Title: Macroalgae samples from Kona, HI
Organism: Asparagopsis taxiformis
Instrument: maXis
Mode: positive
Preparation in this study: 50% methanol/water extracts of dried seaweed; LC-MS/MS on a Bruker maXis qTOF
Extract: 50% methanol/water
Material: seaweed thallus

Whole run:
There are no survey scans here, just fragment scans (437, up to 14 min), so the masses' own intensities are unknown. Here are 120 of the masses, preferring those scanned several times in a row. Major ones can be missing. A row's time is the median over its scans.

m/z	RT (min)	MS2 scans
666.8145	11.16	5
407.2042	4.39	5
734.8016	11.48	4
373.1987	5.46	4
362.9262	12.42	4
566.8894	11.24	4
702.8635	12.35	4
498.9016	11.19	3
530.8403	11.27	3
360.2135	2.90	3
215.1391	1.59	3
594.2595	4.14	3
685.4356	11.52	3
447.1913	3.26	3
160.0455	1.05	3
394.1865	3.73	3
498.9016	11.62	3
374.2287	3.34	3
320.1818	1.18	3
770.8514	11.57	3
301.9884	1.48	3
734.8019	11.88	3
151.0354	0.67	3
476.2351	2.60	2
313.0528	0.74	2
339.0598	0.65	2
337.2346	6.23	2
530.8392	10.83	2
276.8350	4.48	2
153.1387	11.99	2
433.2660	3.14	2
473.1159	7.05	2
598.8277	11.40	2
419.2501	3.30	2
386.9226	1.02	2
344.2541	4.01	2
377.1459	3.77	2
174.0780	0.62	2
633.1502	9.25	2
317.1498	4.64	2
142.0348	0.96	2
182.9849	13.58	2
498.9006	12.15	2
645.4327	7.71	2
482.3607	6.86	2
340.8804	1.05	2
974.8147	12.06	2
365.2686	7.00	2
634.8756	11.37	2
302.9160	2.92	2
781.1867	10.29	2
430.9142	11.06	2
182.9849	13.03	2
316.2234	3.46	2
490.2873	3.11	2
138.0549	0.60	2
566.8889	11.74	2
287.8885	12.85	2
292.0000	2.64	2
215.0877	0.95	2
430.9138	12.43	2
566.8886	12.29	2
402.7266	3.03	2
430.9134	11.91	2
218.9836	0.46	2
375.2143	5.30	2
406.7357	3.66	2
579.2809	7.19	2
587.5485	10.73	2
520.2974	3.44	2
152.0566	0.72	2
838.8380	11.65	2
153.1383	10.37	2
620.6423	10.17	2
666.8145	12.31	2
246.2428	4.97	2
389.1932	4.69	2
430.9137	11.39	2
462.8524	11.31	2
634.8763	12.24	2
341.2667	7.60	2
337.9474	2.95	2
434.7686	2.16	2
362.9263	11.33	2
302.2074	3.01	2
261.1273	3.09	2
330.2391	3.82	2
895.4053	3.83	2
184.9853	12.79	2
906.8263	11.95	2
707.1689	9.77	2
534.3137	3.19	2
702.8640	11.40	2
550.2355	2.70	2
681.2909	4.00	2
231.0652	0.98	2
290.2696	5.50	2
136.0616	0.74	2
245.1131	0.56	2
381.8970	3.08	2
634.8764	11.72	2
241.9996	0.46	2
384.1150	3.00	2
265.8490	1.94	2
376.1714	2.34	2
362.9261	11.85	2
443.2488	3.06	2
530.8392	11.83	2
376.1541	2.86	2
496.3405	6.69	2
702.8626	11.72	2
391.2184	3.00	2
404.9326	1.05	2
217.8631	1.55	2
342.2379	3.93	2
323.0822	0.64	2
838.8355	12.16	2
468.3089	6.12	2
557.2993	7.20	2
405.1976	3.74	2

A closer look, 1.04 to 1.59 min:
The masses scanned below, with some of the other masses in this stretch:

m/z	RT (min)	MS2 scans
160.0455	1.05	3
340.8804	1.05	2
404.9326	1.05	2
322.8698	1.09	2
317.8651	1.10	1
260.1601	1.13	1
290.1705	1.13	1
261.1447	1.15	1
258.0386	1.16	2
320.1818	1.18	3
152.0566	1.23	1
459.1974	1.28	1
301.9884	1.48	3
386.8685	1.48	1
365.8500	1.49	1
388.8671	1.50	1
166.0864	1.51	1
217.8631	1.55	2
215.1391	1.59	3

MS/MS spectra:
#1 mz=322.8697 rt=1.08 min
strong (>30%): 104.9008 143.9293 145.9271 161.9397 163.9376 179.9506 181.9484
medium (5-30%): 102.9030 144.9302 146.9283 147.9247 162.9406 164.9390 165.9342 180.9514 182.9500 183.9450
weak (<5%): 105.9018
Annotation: Likely inorganic or metal-containing ion. (p = 0.80)

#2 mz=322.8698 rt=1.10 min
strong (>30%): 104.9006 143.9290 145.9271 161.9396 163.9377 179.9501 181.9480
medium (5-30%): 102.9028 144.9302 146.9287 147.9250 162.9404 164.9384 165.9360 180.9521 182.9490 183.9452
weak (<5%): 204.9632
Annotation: Likely inorganic or metal-containing ion. (p = 0.80)

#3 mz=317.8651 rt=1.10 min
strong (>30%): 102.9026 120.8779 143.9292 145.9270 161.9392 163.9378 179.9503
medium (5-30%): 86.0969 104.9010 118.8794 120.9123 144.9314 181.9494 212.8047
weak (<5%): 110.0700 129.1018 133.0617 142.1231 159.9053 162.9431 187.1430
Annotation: Likely inorganic or metal-containing ion. (p = 0.65)

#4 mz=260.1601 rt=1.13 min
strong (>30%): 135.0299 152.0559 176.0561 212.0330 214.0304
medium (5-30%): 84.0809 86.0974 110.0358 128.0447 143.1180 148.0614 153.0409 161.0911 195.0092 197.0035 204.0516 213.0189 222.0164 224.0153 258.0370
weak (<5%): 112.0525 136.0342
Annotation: Low-mass fragments fit 143.1180 C7H15N2O+, 84.0809 C5H10N+. Commonly read as 84.0809 (lysine or pipecolate immonium), though other structures fit.

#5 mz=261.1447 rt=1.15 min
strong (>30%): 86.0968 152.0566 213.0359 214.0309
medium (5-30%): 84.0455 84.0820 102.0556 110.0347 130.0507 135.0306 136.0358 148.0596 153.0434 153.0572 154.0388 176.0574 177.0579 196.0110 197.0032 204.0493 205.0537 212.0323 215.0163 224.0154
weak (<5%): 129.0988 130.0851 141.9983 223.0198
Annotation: Ion formula C11H21N2O5+; adduct and structure open. This scan alone may not settle the call. Some main peaks are unassigned, so the spectrum may be mixed.

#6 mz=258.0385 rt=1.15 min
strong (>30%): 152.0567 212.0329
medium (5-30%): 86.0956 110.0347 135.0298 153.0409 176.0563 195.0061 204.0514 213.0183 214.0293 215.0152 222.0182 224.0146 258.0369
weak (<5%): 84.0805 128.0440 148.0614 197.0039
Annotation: C8H9ClN5O3+; most likely C8H8ClN5O3 as [M+H]+. No structure assigned. (p = 0.77).
Peak formulas, by exact mass: 110.0347 C4H4N3O+ (C4H5ClN2O2 lost); 135.0298 C5H3N4O+ (C3H6ClNO2 lost); 148.0614 C6H6N5+ (C2H3ClO3 lost); 152.0567 C5H6N5O+ (C3H3ClO2 lost); 153.0409 C5H5N4O2+ (C3H4ClNO lost); 176.0563 C7H6N5O+ (CH3ClO2 lost); 204.0514 C8H6N5O2+; 212.0329 C7H7ClN5O+ (CH2O2 lost); 213.0183 C7H6ClN4O2+ (CH3NO lost); 222.0182 C8H5ClN5O+ (2 H2O lost); 258.0369 precursor

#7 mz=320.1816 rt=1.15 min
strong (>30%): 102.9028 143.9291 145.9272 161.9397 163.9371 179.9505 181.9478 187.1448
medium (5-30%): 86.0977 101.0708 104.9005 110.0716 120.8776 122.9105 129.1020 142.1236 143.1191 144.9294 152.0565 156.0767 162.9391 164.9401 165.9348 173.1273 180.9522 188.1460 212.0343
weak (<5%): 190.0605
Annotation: Low-mass fragments fit 156.0767 C6H10N3O2+, 110.0716 C5H8N3+, 101.0708 C4H9N2O+. Commonly read as 110.0716 (histidine immonium), though other structures fit.

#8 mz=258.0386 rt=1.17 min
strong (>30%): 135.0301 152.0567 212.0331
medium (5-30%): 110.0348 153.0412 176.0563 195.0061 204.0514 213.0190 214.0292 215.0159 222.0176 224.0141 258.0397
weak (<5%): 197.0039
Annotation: C8H9ClN5O3+; most likely C8H8ClN5O3 as [M+H]+. No structure assigned. (p = 0.77).
Peak formulas, by exact mass: 110.0348 C4H4N3O+ (C4H5ClN2O2 lost); 135.0301 C5H3N4O+ (C3H6ClNO2 lost); 152.0567 C5H6N5O+ (C3H3ClO2 lost); 153.0412 C5H5N4O2+ (C3H4ClNO lost); 176.0563 C7H6N5O+ (CH3ClO2 lost); 204.0514 C8H6N5O2+; 212.0331 C7H7ClN5O+ (CH2O2 lost); 222.0176 C8H5ClN5O+ (2 H2O lost); 258.0397 precursor

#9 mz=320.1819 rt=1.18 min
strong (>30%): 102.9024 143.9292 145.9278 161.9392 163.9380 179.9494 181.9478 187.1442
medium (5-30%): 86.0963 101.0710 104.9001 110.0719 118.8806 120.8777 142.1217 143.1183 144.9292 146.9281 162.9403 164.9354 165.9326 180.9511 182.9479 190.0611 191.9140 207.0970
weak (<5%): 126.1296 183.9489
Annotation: Low-mass fragments fit 143.1183 C7H15N2O+, 110.0719 C5H8N3+, 101.0710 C4H9N2O+, 86.0963 C5H12N+. Commonly read as 110.0719 (histidine immonium), 86.0963 (leucine or isoleucine immonium), though other structures fit.

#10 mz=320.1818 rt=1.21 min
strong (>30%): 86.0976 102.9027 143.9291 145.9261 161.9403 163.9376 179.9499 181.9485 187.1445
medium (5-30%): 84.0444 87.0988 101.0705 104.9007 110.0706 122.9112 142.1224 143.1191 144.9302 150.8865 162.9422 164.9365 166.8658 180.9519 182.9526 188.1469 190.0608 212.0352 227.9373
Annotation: Best ion formula, uncertain: C13H26N3O6+. This spectrum alone may not be enough to confirm it. Some main peaks are unassigned, so the spectrum may be mixed.

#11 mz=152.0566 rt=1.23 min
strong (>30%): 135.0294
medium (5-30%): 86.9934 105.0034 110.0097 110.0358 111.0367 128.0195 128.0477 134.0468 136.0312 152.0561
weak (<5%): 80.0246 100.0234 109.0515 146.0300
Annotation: Ion formula C5H6N5O+; adduct and structure open. (p = 1.00).
Peak formulas, by exact mass: 80.0246 C3H2N3+ (C2H4N2O lost); 109.0515 C4H5N4+ (HNCO lost); 110.0358 C4H4N3O+ (CH2N2 lost); 134.0468 C5H4N5+ (H2O lost); 135.0294 C5H3N4O+ (NH3 lost); 152.0561 precursor

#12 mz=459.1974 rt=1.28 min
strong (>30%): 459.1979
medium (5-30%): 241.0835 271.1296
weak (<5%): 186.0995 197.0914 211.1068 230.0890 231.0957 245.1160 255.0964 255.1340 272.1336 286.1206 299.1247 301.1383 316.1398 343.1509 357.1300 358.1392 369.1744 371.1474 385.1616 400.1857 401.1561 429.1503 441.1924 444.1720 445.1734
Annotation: Unassigned.

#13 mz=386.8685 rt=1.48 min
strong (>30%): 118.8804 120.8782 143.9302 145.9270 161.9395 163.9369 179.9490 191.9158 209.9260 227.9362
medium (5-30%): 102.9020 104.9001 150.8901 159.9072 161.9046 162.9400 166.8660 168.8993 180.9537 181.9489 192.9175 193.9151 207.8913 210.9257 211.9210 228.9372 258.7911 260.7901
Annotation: Likely inorganic or metal-containing ion. (p = 0.80)

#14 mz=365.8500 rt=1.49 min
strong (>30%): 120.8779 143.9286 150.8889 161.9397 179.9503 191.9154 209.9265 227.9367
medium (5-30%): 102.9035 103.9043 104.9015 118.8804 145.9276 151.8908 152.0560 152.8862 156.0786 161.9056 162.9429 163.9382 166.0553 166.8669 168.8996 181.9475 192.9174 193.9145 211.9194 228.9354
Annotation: Likely inorganic or metal-containing ion. (p = 0.65)

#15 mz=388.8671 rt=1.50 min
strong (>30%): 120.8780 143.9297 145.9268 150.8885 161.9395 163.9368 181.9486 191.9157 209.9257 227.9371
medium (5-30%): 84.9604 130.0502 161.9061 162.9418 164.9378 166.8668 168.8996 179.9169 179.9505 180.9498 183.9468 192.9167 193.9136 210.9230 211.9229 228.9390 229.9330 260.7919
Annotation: Likely inorganic or metal-containing ion. (p = 0.65)

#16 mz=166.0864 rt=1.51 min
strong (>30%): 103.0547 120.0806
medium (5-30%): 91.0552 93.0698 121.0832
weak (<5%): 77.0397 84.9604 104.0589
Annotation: Level 2: Phenylalanine | C9H11NO2 | [M+H]+ | NC(Cc1ccccc1)C(=O)O. Class: Organic acids and derivatives / Carboxylic acids and derivatives.
Peak formulas, by exact mass: 91.0552 C7H7+ benzyl/tropylium; 93.0698 C7H9+ (*Cc1ccccc1); 103.0547 C8H7+ (CH5NO2 lost); 120.0806 C8H10N+ phenylalanine immonium

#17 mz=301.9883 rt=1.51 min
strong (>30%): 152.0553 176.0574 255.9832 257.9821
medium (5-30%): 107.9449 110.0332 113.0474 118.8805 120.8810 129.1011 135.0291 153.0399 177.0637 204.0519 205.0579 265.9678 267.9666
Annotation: Mass differences fit 2 H2O to 265.9678, CH2O2 to 255.9832.

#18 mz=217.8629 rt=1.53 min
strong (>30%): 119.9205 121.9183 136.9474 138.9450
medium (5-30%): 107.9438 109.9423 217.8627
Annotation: Likely inorganic or metal-containing ion. (p = 0.80)

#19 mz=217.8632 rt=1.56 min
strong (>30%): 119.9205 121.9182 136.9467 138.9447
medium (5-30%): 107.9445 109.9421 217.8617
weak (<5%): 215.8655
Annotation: Likely inorganic or metal-containing ion. (p = 0.80)

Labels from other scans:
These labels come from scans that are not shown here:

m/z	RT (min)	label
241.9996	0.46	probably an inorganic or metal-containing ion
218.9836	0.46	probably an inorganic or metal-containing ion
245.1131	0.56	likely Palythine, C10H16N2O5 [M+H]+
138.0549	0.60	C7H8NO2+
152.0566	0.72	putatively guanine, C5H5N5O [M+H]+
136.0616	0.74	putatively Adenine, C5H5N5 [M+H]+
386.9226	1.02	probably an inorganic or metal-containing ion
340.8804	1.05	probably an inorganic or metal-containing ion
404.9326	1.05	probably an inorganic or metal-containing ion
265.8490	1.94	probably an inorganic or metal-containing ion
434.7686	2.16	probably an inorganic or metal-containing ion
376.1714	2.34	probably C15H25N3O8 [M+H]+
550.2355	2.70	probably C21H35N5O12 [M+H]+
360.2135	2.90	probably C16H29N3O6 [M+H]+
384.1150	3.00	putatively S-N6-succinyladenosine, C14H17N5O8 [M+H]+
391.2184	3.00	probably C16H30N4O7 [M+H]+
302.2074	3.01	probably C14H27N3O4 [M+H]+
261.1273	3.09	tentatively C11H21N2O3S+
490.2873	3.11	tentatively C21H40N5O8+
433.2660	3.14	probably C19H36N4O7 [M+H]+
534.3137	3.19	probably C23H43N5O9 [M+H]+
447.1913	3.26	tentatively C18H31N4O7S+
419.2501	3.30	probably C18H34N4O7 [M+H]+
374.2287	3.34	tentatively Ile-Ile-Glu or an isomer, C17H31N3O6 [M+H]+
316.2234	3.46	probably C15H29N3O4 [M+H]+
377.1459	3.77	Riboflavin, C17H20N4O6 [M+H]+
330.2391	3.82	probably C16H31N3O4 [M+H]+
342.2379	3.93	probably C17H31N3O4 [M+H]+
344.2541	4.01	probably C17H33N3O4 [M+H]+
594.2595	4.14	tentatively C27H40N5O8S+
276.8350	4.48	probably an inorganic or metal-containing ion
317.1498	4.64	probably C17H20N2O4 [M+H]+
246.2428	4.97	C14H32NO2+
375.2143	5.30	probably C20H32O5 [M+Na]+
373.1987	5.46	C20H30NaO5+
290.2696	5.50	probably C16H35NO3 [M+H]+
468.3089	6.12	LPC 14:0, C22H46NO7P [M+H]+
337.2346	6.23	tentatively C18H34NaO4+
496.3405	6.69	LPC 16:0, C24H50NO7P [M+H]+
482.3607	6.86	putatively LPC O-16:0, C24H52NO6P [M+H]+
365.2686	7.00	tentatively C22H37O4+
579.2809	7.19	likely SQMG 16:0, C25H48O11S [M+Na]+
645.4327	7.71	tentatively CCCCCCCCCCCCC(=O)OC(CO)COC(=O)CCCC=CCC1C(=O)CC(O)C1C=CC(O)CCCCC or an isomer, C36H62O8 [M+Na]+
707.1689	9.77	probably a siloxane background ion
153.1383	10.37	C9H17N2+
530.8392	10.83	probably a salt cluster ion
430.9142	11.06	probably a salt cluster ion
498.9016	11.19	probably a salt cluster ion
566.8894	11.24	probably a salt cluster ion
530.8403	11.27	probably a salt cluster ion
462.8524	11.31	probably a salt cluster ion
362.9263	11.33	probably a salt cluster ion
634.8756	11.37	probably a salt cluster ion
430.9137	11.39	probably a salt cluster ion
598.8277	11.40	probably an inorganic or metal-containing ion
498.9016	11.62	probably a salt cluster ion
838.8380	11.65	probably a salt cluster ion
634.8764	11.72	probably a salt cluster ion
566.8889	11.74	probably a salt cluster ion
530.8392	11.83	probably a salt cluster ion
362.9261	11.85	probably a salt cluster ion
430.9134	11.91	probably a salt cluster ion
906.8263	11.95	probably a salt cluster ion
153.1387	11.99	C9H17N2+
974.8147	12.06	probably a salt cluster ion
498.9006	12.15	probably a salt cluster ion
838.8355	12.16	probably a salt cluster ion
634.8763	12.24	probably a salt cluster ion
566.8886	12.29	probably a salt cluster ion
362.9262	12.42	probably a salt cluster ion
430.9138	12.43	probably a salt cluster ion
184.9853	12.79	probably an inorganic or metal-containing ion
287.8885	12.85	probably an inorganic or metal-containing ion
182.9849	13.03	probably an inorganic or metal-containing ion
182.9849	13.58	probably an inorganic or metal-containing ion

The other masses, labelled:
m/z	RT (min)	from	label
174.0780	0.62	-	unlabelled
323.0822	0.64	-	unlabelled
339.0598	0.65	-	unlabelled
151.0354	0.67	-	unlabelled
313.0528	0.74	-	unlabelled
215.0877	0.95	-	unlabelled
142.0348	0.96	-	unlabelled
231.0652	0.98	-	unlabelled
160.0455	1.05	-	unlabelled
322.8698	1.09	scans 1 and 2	probably an inorganic or metal-containing ion
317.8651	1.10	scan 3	probably an inorganic or metal-containing ion
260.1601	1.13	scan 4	unlabelled
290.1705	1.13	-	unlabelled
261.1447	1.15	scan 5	probably C11H21N2O5+ (the spectrum may be mixed)
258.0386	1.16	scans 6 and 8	probably C8H8ClN5O3 [M+H]+
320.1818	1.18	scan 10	tentatively C13H26N3O6+ (the spectrum may be mixed)
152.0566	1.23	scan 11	C5H6N5O+
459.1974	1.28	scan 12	unlabelled
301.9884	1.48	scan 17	unlabelled
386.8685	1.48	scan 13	probably an inorganic or metal-containing ion
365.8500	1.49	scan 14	probably an inorganic or metal-containing ion
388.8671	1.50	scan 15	probably an inorganic or metal-containing ion
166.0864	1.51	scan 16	putatively Phenylalanine, C9H11NO2 [M+H]+
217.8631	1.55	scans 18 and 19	probably an inorganic or metal-containing ion
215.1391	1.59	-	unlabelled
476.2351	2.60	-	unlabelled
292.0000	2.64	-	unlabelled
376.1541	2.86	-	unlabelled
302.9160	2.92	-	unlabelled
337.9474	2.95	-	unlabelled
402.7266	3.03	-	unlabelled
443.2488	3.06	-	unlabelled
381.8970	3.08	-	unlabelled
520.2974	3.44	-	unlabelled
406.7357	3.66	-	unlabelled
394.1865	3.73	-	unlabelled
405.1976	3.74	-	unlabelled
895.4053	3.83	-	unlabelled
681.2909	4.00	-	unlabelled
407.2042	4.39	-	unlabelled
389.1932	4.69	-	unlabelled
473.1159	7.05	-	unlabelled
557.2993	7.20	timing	probably [M+H]+ of the molecule that gives 579.2809 (likely SQMG 16:0)
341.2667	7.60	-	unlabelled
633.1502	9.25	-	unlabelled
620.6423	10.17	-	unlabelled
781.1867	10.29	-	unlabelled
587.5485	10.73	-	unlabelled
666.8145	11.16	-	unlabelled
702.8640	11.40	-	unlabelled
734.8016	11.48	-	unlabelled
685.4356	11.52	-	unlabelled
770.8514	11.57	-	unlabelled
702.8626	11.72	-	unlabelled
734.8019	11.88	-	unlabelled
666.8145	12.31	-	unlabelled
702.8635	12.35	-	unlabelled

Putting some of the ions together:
- At 7.19 min, 2 masses probably come from one molecule, likely SQMG 16:0 (C25H48O11S): 579.2809 [M+Na]+ and 557.2993 [M+H]+.